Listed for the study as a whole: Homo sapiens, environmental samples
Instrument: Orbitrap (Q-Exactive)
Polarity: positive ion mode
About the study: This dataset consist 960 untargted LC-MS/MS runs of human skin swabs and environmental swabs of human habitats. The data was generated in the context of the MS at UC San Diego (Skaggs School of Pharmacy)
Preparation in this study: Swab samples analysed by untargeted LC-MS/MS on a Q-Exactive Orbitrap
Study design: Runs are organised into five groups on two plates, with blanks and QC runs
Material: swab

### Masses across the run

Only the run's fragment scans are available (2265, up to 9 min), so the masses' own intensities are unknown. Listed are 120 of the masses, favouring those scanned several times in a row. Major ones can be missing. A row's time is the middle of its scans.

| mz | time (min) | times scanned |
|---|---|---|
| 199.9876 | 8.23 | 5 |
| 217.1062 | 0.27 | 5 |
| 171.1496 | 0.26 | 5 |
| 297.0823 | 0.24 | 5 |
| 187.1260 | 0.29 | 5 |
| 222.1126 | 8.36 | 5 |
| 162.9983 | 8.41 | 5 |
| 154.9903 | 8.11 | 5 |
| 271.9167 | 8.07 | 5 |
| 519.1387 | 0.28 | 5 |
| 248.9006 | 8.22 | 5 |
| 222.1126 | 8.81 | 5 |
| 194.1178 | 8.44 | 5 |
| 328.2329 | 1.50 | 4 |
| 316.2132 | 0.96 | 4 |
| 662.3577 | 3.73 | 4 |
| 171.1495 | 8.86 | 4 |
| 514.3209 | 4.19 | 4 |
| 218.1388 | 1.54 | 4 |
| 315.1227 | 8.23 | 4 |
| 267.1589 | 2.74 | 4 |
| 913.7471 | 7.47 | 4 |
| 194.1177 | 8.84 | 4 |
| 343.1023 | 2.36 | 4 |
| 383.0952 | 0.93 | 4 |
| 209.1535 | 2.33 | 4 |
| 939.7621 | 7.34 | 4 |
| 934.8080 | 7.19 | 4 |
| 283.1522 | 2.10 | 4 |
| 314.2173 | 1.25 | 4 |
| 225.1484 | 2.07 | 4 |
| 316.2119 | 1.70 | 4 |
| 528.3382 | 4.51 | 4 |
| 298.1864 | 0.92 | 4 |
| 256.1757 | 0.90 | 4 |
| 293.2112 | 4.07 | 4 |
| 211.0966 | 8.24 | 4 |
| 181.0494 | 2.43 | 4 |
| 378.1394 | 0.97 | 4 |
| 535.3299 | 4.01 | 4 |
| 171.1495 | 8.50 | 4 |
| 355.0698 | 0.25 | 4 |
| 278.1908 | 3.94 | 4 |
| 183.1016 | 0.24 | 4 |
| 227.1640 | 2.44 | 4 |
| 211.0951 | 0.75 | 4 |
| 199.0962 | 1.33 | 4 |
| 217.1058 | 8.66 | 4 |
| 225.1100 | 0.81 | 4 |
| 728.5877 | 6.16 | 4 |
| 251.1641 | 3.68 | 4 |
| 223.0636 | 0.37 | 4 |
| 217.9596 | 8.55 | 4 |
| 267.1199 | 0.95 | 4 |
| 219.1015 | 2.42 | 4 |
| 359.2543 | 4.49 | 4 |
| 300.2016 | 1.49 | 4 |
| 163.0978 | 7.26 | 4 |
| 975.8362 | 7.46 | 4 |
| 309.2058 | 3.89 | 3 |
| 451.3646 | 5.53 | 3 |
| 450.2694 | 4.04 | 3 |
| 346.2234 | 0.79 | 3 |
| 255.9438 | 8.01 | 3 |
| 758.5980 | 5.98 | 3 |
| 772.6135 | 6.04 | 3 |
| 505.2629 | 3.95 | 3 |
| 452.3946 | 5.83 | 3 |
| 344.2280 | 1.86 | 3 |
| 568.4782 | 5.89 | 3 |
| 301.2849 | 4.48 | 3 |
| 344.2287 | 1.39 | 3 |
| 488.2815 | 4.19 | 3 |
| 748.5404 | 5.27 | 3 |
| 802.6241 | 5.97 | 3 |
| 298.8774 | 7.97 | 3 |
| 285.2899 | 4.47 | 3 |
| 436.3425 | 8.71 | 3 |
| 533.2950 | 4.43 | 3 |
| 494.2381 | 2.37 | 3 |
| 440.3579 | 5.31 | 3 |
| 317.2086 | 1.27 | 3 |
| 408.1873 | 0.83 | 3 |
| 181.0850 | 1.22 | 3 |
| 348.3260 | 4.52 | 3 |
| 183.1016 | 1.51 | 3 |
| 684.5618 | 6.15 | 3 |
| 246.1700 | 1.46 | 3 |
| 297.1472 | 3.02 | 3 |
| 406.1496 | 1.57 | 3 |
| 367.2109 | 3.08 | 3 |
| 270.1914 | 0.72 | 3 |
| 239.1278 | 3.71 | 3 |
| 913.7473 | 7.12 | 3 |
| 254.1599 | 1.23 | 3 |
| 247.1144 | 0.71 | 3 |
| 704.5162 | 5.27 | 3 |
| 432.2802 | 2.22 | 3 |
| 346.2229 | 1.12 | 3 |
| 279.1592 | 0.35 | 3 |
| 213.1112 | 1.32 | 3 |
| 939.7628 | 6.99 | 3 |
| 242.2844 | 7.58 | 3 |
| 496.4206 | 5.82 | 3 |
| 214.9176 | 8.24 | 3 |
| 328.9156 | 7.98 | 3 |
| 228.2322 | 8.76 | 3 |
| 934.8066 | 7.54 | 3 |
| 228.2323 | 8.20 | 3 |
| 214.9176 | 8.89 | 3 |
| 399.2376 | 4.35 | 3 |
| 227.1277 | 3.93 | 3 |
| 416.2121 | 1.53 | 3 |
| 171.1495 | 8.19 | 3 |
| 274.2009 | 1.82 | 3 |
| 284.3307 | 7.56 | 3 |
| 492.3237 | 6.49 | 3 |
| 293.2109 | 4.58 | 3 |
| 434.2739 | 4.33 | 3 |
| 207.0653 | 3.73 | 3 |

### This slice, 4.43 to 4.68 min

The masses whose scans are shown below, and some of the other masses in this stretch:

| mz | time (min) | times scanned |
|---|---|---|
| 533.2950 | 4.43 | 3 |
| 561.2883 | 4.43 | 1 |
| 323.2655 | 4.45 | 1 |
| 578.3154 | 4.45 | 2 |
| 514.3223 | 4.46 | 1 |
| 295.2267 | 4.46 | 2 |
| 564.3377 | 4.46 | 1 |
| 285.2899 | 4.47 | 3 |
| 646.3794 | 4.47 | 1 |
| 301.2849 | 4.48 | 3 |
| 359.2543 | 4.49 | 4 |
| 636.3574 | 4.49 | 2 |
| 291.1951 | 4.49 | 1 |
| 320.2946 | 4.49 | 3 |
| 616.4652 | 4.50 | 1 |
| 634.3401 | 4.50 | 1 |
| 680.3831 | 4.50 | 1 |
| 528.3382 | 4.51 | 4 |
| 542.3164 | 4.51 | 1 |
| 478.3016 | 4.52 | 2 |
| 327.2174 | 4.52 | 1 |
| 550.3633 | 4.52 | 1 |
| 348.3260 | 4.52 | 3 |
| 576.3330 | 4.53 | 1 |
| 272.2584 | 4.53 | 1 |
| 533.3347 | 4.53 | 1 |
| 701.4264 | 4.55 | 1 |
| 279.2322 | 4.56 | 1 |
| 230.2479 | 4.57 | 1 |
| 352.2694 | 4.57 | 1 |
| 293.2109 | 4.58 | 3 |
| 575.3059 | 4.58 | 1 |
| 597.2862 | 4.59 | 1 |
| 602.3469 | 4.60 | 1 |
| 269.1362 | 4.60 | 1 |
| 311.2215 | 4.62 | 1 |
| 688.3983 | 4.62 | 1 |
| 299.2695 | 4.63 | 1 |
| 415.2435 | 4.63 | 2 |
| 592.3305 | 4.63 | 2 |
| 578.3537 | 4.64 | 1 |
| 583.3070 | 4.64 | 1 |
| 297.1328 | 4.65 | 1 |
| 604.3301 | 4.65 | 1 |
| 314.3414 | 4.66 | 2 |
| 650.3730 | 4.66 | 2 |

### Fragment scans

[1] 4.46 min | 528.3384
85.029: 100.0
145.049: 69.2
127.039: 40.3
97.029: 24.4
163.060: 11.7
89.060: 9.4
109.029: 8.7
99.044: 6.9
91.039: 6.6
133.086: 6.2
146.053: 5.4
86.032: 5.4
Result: C24H50NO11+; most likely C24H46O11 as [M+NH4]+. No structure assigned.
Candidates for C24H46O11 [M+NH4]+, with the chance of each:
- 0.06 CCCCCCCCCCCCOC1OC(COC2OC(CO)C(O)C(O)C2O)C(O)C(O)C1O
- 0.04 CCCCCCCCCCCCOC1OC(CO)C(OC2OC(CO)C(O)C(O)C2O)C(O)C1O
- 0.90 other
Assigned peaks:
- 85.029 C4H5O2+
- 89.060 C4H9O2+
- 91.039 C3H7O3+
- 97.029 C5H5O2+
- 99.044 C5H7O2+
- 109.029 C6H5O2+
- 127.039 C6H7O3+
- 145.049 C6H9O4+
- 163.060 C6H11O5+

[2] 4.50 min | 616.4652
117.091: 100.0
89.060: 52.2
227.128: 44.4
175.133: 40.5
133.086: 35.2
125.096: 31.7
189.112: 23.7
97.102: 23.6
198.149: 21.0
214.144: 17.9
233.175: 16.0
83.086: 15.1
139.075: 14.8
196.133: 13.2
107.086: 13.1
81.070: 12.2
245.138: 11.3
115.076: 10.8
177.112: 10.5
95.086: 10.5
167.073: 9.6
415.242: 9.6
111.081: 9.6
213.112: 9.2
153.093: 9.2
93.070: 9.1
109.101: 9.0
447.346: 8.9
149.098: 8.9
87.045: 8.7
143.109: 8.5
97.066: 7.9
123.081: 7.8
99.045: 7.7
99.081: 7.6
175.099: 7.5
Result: Tentative composition C30H66NO11+.
Assigned peaks:
- 81.070 C6H9+
- 83.086 C6H11+
- 87.045 C4H7O2+
- 89.060 C4H9O2+
- 93.070 C7H9+
- 95.086 C7H11+
- 97.102 C7H13+
- 99.045 C5H7O2+
- 99.081 C6H11O+
- 107.086 C8H11+
- 109.101 C8H13+
- 111.081 C7H11O+
- 115.076 C6H11O2+
- 117.091 C6H13O2+
- 123.081 C8H11O+
- 125.096 C8H13O+
- 139.075 C8H11O2+
- 175.133 C9H19O3+
- 177.112 C8H17O4+
- 189.112 C9H17O4+
- 196.133 C11H18NO2+
- 198.149 C11H20NO2+
- 213.112 C11H17O4+
- 214.144 C11H20NO3+
- 227.128 C12H19O4+
- 233.175 C12H25O4+
- 245.138 C12H21O5+

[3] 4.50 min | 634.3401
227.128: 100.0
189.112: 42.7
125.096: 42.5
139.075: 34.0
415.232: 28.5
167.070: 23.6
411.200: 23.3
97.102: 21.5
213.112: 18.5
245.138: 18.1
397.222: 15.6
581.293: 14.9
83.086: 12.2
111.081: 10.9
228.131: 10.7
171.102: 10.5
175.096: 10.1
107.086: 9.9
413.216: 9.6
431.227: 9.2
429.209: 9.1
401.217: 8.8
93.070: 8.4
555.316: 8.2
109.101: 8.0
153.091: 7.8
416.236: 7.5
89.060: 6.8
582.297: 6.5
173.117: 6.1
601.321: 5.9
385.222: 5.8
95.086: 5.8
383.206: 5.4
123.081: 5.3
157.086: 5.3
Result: Tentative composition C30H52NO13+.
Assigned peaks:
- 83.086 C6H11+
- 89.060 C4H9O2+
- 93.070 C7H9+
- 95.086 C7H11+
- 97.102 C7H13+
- 107.086 C8H11+
- 109.101 C8H13+
- 111.081 C7H11O+
- 123.081 C8H11O+
- 125.096 C8H13O+
- 139.075 C8H11O2+
- 153.091 C9H13O2+
- 157.086 C8H13O3+
- 167.070 C9H11O3+
- 171.102 C9H15O3+
- 173.117 C9H17O3+
- 175.096 C8H15O4+
- 189.112 C9H17O4+
- 213.112 C11H17O4+
- 227.128 C12H19O4+
- 245.138 C12H21O5+
- 383.206 C20H31O7+
- 385.222 C20H33O7+
- 397.222 C21H33O7+
- 401.217 C20H33O8+
- 413.216 C21H33O8+
- 415.232 C21H35O8+
- 431.227 C21H35O9+
- 555.316 C29H47O10+ (loss of CH5NO3)

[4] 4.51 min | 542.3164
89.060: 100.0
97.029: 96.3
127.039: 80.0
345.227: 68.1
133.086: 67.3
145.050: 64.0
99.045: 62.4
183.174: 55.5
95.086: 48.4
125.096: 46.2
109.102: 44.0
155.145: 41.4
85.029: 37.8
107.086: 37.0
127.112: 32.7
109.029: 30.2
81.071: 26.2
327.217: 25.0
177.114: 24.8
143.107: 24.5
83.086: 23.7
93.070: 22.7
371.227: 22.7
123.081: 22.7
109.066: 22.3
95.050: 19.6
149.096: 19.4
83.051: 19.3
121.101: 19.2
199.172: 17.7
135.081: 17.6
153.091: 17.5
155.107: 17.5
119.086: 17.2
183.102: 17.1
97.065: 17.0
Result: The ion is C24H48NO12+.
Assigned peaks:
- 81.071 C6H9+
- 83.086 C6H11+
- 85.029 C4H5O2+
- 89.060 C4H9O2+
- 93.070 C7H9+
- 95.050 C6H7O+
- 95.086 C7H11+
- 97.029 C5H5O2+
- 97.065 C6H9O+
- 99.045 C5H7O2+
- 107.086 C8H11+
- 109.029 C6H5O2+
- 109.102 C8H13+
- 119.086 C9H11+
- 121.101 C9H13+
- 123.081 C8H11O+
- 125.096 C8H13O+
- 127.039 C6H7O3+
- 127.112 C8H15O+
- 135.081 C9H11O+
- 143.107 C8H15O2+
- 145.050 C6H9O4+
- 149.096 C10H13O+
- 153.091 C9H13O2+
- 155.107 C9H15O2+
- 177.114 C11H15NO+•
- 183.102 C10H15O3+
- 183.174 C12H23O+
- 345.227 C18H33O6+ (loss of C6H15NO6)
- 371.227 C16H35O9+ (loss of C8H13NO3)

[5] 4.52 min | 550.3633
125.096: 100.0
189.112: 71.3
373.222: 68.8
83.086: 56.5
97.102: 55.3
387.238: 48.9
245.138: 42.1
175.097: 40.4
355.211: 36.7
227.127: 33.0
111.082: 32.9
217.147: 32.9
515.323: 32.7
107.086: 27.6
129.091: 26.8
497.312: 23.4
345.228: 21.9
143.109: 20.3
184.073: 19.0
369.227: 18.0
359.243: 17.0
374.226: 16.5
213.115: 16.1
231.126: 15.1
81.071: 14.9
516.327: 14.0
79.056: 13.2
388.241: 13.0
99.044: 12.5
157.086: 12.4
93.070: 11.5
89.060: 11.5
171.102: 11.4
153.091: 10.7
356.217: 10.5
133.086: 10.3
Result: By mass alone: 157.086 C8H13O3+, 129.091 C7H13O2+, 107.086 C8H11+, 99.044 C5H7O2+, 97.102 C7H13+, 93.070 C7H9+, 89.060 C4H9O2+, 83.086 C6H11+, 81.071 C6H9+.

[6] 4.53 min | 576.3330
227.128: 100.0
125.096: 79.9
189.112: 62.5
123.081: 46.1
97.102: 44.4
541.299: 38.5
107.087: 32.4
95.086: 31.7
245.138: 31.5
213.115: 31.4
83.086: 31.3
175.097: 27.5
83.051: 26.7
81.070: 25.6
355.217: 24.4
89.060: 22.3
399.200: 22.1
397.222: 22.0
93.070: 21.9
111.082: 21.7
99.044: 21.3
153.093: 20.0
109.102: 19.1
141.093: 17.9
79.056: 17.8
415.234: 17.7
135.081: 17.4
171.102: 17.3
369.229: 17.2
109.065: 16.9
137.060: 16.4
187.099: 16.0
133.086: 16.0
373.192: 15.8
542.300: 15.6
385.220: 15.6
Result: Losses from the precursor: H2O + NH3 to 541.299. By mass alone: 171.102 C9H15O3+, 109.102 C8H13+, 109.065 C7H9O+, 99.044 C5H7O2+, 97.102 C7H13+, 95.086 C7H11+, 93.070 C7H9+, 89.060 C4H9O2+, 83.086 C6H11+, 81.070 C6H9+.

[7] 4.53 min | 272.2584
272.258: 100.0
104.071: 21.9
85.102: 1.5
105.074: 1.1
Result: Likely 2-(Dodecyldimethylammonio)acetate, CCCCCCCCCCCC[N+](C)(C)CC(=O)[O-] or a close isomer (C16H33NO2, [M+H]+).
Assigned peaks:
- 85.102 C6H13+ (loss of C10H21NO2)
- 104.071 C4H10NO2+ (loss of C12H24)
- 272.258 C16H34NO2+ precursor

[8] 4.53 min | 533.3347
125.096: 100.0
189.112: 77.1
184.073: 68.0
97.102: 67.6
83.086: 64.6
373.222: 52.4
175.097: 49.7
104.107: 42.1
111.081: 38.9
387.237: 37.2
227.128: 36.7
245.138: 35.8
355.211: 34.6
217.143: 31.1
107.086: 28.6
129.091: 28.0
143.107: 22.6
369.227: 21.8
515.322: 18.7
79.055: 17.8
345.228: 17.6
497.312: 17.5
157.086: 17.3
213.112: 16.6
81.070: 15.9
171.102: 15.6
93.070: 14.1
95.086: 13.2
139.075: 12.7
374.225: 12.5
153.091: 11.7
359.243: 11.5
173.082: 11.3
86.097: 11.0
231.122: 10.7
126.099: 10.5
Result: Tentative formulas, best first: C26H50N2O7P+ 0.11. By mass alone: 125.096 C8H13O+, 111.081 C7H11O+, 107.086 C8H11+, 104.107 C5H14NO+, 97.102 C7H13+, 95.086 C7H11+, 93.070 C7H9+, 86.097 C5H12N+, 83.086 C6H11+, 81.070 C6H9+, 79.055 C6H7+.

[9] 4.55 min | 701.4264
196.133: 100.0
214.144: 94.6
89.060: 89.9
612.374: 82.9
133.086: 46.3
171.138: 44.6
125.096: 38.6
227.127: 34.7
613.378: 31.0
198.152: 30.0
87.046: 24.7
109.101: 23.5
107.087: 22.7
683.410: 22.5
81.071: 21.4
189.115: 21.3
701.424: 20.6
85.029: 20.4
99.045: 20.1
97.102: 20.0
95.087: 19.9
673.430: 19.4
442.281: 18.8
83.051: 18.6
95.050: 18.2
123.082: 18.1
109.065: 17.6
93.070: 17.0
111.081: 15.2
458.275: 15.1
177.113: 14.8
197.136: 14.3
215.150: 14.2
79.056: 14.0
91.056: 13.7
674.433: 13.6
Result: Tentative composition C40H61O10+.

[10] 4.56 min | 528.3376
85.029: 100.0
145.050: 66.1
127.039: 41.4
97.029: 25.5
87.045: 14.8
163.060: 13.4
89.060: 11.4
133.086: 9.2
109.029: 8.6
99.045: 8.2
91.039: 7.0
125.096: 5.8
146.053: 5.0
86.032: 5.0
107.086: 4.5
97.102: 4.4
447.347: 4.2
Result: C24H50NO11+; most likely C24H46O11 as [M+NH4]+. No structure assigned.
Candidates for C24H46O11 [M+NH4]+, with the chance of each:
- 0.06 CCCCCCCCCCCCOC1OC(COC2OC(CO)C(O)C(O)C2O)C(O)C(O)C1O
- 0.04 CCCCCCCCCCCCOC1OC(CO)C(OC2OC(CO)C(O)C(O)C2O)C(O)C1O
- 0.90 other
Assigned peaks:
- 85.029 C4H5O2+
- 87.045 C4H7O2+
- 89.060 C4H9O2+
- 91.039 C3H7O3+
- 97.029 C5H5O2+
- 97.102 C7H13+
- 99.045 C5H7O2+
- 107.086 C8H11+
- 109.029 C6H5O2+
- 125.096 C8H13O+
- 127.039 C6H7O3+
- 145.050 C6H9O4+
- 163.060 C6H11O5+

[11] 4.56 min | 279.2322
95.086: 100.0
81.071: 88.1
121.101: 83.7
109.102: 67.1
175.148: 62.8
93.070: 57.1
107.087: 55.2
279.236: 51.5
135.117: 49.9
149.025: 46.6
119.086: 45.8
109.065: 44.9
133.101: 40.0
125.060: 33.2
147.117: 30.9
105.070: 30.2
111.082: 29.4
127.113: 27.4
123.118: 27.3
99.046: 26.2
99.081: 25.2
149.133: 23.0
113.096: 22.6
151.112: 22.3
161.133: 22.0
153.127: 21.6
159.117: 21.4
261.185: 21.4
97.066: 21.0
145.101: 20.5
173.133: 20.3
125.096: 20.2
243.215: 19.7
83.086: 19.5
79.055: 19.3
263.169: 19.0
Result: Tentative formulas, best first: C18H31O2+ 0.86. Assuming C18H31O2+: fragments: 175.148 C13H19+, 161.133 C12H17+, 153.127 C10H17O+, 151.112 C10H15O+, 149.133 C11H17+, 147.117 C11H15+, 145.101 C11H13+, 135.117 C10H15+, 125.096 C8H13O+, 125.060 C7H9O2+, 121.101 C9H13+, 119.086 C9H11+, 113.096 C7H13O+, 109.102 C8H13+, 109.065 C7H9O+, 105.070 C8H9+, 99.081 C6H11O+, 95.086 C7H11+, 93.070 C7H9+, 83.086 C6H11+, 81.071 C6H9+, 79.055 C6H7+.

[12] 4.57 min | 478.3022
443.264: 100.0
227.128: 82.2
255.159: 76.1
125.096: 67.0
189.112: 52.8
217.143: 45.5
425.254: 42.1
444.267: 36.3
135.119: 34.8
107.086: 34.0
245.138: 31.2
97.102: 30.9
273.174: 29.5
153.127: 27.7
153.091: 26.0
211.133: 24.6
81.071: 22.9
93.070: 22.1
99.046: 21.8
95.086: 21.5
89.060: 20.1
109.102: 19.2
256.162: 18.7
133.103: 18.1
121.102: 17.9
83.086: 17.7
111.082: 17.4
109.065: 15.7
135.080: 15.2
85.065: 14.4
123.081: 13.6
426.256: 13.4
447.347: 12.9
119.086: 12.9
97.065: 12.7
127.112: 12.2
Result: Tentative composition C23H44NO9+.
Assigned peaks:
- 81.071 C6H9+
- 83.086 C6H11+
- 85.065 C5H9O+
- 89.060 C4H9O2+
- 93.070 C7H9+
- 95.086 C7H11+
- 97.065 C6H9O+
- 97.102 C7H13+
- 107.086 C8H11+
- 109.065 C7H9O+
- 109.102 C8H13+
- 119.086 C9H11+
- 121.102 C9H13+
- 123.081 C8H11O+
- 125.096 C8H13O+
- 127.112 C8H15O+
- 135.080 C9H11O+
- 153.091 C9H13O2+
- 153.127 C10H17O+
- 189.112 C9H17O4+
- 211.133 C12H19O3+
- 217.143 C11H21O4+
- 227.128 C12H19O4+
- 245.138 C12H21O5+
- 255.159 C14H23O4+
- 425.254 C23H37O7+ (loss of 2 H2O + NH3)
- 443.264 C23H39O8+ (loss of H2O + NH3)

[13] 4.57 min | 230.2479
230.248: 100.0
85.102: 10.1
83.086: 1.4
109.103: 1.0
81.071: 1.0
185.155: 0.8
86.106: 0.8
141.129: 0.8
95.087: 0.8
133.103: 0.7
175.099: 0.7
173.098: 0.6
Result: The ion is C14H32NO+.
Assigned peaks:
- 83.086 C6H11+
- 85.102 C6H13+ (loss of C8H19NO)
- 230.248 C14H32NO+ precursor

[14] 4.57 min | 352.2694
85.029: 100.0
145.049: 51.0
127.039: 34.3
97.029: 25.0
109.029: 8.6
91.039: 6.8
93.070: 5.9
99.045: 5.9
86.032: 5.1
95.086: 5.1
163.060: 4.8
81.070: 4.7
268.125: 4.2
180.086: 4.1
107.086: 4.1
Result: Tentatively 2-(hydroxymethyl)-6-undecoxyoxane-3,4,5-triol, CCCCCCCCCCCOC1OC(CO)C(O)C(O)C1O or a related isomer (C17H34O6, [M+NH4]+).
Candidates for C17H34O6 [M+NH4]+, with the chance of each:
- 0.33 2-(hydroxymethyl)-6-undecoxyoxane-3,4,5-triol, CCCCCCCCCCCOC1OC(CO)C(O)C(O)C1O
- 0.67 other
Assigned peaks:
- 81.070 C6H9+
- 85.029 C4H5O2+
- 91.039 C3H7O3+
- 93.070 C7H9+
- 95.086 C7H11+
- 97.029 C5H5O2+
- 99.045 C5H7O2+
- 107.086 C8H11+
- 109.029 C6H5O2+
- 127.039 C6H7O3+
- 145.049 C6H9O4+
- 163.060 C6H11O5+
- 180.086 C6H14NO5+ (loss of C11H24O)

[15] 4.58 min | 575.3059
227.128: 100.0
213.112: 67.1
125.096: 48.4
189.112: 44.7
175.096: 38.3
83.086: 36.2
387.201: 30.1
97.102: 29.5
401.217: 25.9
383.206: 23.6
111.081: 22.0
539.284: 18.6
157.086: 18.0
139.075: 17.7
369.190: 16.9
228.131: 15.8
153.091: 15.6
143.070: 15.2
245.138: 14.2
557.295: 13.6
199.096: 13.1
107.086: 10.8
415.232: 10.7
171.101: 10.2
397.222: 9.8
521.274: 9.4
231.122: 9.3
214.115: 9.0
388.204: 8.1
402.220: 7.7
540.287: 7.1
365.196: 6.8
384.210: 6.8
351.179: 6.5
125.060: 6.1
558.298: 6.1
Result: Tentative composition C28H47O12+.
Assigned peaks:
- 83.086 C6H11+
- 97.102 C7H13+
- 107.086 C8H11+
- 111.081 C7H11O+
- 125.060 C7H9O2+
- 125.096 C8H13O+
- 139.075 C8H11O2+
- 143.070 C7H11O3+
- 153.091 C9H13O2+
- 157.086 C8H13O3+
- 171.101 C9H15O3+
- 175.096 C8H15O4+
- 189.112 C9H17O4+
- 199.096 C10H15O4+
- 213.112 C11H17O4+
- 227.128 C12H19O4+
- 245.138 C12H21O5+
- 351.179 C19H27O6+
- 365.196 C20H29O6+
- 369.190 C19H29O7+
- 383.206 C20H31O7+ (loss of C8H16O5)
- 387.201 C19H31O8+ (loss of C9H16O4)
- 397.222 C21H33O7+ (loss of C7H14O5)
- 401.217 C20H33O8+ (loss of C8H14O4)
- 415.232 C21H35O8+ (loss of C7H12O4)
- 521.274 C28H41O9+ (loss of 3 H2O)
- 539.284 C28H43O10+ (loss of 2 H2O)
- 557.295 C28H45O11+ (loss of H2O)

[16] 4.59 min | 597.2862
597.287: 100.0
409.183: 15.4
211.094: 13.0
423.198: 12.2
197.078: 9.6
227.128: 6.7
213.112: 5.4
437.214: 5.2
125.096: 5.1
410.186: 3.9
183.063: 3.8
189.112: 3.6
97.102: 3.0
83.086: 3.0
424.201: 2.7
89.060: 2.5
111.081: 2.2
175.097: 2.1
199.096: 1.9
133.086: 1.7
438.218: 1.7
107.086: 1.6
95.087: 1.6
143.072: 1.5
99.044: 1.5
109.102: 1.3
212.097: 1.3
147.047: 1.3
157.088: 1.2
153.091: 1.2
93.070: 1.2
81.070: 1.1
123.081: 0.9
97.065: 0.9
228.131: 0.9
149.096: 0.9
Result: Tentative composition C28H46NaO12+.
Assigned peaks:
- 81.070 C6H9+
- 83.086 C6H11+
- 89.060 C4H9O2+
- 93.070 C7H9+
- 97.065 C6H9O+
- 97.102 C7H13+
- 99.044 C5H7O2+
- 107.086 C8H11+
- 109.102 C8H13+
- 111.081 C7H11O+
- 123.081 C8H11O+
- 125.096 C8H13O+
- 149.096 C10H13O+
- 153.091 C9H13O2+
- 175.097 C8H15O4+
- 183.063 C7H12NaO4+
- 189.112 C9H17O4+
- 197.078 C8H14NaO4+
- 199.096 C10H15O4+
- 211.094 C9H16NaO4+
- 213.112 C11H17O4+
- 227.128 C12H19O4+
- 409.183 C19H30NaO8+ (loss of C9H16O4)
- 423.198 C20H32NaO8+ (loss of C8H14O4)
- 437.214 C21H34NaO8+ (loss of C7H12O4)
- 597.287 C28H46NaO12+ precursor

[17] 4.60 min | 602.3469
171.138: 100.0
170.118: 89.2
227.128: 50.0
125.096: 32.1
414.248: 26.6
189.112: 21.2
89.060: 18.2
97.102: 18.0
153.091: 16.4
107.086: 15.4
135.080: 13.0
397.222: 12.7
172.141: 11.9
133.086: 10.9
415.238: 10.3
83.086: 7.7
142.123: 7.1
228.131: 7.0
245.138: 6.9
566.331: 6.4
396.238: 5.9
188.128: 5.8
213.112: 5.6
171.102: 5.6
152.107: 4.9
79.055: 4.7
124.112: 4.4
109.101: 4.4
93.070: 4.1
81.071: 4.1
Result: Tentative formulas, best first: C30H53NO9P+ 0.31. By mass alone: 107.086 C8H11+, 97.102 C7H13+, 89.060 C4H9O2+, 83.086 C6H11+.

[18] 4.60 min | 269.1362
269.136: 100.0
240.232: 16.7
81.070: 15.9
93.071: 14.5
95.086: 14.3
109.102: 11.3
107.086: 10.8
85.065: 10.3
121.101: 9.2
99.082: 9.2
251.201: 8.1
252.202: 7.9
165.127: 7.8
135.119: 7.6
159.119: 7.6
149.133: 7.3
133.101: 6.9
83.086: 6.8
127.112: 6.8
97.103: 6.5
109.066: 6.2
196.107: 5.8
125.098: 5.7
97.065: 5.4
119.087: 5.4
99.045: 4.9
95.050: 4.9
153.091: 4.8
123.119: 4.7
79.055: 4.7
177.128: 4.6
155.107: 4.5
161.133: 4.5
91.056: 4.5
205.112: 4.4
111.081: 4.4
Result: Tentative composition C12H22NaO5+.
Assigned peaks:
- 79.055 C6H7+
- 81.070 C6H9+ (loss of C6H13NaO5)
- 83.086 C6H11+ (loss of C6H11NaO5)
- 85.065 C5H9O+ (loss of C7H13NaO4)
- 95.050 C6H7O+
- 95.086 C7H11+ (loss of C5H11NaO5)
- 97.065 C6H9O+ (loss of C6H13NaO4)
- 99.045 C5H7O2+ (loss of C7H15NaO3)
- 107.086 C8H11+
- 109.102 C8H13+ (loss of C4H9NaO5)
- 111.081 C7H11O+ (loss of C5H11NaO4)
- 121.101 C9H13+
- 127.112 C8H15O+ (loss of C4H7NaO4)
- 149.133 C11H17+
- 153.091 C9H13O2+
- 155.107 C9H15O2+ (loss of C3H7NaO3)
- 165.127 C11H17O+
- 177.128 C12H17O+
- 269.136 C12H22NaO5+ precursor

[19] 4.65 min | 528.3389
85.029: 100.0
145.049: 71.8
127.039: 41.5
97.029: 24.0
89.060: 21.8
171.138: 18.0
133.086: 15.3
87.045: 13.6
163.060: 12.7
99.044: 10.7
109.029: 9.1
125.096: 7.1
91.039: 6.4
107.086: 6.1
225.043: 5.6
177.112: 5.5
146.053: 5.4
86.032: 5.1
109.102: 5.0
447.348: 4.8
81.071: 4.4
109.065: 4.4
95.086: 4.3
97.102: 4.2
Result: C24H50NO11+; most likely C24H46O11 as [M+NH4]+. No structure assigned.
Candidates for C24H46O11 [M+NH4]+, with the chance of each:
- 0.06 CCCCCCCCCCCCOC1OC(COC2OC(CO)C(O)C(O)C2O)C(O)C(O)C1O
- 0.04 CCCCCCCCCCCCOC1OC(CO)C(OC2OC(CO)C(O)C(O)C2O)C(O)C1O
- 0.90 other
Assigned peaks:
- 81.071 C6H9+
- 85.029 C4H5O2+
- 87.045 C4H7O2+
- 89.060 C4H9O2+
- 91.039 C3H7O3+
- 95.086 C7H11+
- 97.029 C5H5O2+
- 97.102 C7H13+
- 99.044 C5H7O2+
- 107.086 C8H11+
- 109.029 C6H5O2+
- 109.065 C7H9O+
- 109.102 C8H13+
- 125.096 C8H13O+
- 127.039 C6H7O3+
- 145.049 C6H9O4+
- 163.060 C6H11O5+
- 171.138 C10H19O2+
- 177.112 C8H17O4+

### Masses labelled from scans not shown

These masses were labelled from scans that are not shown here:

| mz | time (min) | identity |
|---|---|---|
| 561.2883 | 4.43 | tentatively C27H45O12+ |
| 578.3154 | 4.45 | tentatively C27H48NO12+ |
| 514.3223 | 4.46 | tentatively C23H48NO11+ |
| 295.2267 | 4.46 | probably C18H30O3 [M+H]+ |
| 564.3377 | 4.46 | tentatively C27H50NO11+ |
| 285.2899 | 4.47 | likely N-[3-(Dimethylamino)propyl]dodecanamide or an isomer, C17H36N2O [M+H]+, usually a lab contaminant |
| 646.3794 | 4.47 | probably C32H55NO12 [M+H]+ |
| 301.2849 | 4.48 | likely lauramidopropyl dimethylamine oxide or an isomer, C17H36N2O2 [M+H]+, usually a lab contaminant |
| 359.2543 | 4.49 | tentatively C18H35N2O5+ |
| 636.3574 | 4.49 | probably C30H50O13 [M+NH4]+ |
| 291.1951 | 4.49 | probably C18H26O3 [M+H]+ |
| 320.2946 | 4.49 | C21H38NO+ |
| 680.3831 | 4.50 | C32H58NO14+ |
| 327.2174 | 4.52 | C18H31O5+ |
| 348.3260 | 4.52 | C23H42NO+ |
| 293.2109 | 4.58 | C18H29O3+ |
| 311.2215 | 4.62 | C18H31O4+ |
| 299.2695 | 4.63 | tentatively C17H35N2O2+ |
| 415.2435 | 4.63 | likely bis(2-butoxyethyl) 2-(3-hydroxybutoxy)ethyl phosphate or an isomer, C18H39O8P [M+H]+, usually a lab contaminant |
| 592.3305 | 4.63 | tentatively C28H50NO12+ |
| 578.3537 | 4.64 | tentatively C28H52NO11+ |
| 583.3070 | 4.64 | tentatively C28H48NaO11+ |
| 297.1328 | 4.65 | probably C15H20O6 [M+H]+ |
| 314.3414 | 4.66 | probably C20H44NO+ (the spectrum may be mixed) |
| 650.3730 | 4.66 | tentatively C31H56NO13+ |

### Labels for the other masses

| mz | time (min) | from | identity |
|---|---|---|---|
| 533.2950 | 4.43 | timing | probably [M+Na]+ of the molecule that gives 528.3382 (C24H46O11) |
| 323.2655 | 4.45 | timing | probably [M+Na]+ of the molecule that gives 301.2849 (likely lauramidopropyl dimethylamine oxide or an isomer), usually a lab contaminant |
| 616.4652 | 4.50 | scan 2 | tentatively C30H66NO11+ |
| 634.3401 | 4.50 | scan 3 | tentatively C30H52NO13+ |
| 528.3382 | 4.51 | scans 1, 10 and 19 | probably C24H46O11 [M+NH4]+ |
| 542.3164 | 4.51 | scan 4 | C24H48NO12+ |
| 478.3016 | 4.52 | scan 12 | tentatively C23H44NO9+ |
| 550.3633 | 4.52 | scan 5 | not assigned |
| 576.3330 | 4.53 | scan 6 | not assigned |
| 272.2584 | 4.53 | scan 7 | likely 2-(Dodecyldimethylammonio)acetate or an isomer, C16H33NO2 [M+H]+, usually a lab contaminant |
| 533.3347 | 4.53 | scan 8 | not assigned |
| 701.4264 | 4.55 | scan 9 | tentatively C40H61O10+ |
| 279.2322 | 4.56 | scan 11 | not assigned |
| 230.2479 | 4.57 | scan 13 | C14H32NO+ |
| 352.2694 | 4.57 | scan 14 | tentatively 2-(hydroxymethyl)-6-undecoxyoxane-3,4,5-triol or an isomer, C17H34O6 [M+NH4]+, usually a lab contaminant |
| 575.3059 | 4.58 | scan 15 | tentatively C28H47O12+ |
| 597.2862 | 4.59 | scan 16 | tentatively C28H46NaO12+ |
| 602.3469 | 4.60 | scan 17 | not assigned |
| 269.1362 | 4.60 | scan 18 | tentatively C12H22NaO5+ |
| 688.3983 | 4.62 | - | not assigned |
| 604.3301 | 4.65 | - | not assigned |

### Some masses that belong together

- At 4.48 min, 2 masses probably come from one molecule, likely lauramidopropyl dimethylamine oxide or an isomer (C17H36N2O2), usually a lab contaminant: 301.2849 [M+H]+ and 323.2655 [M+Na]+.
- At 4.51 min, 2 masses probably come from one molecule, C24H46O11: 528.3382 [M+NH4]+ and 533.2950 [M+Na]+.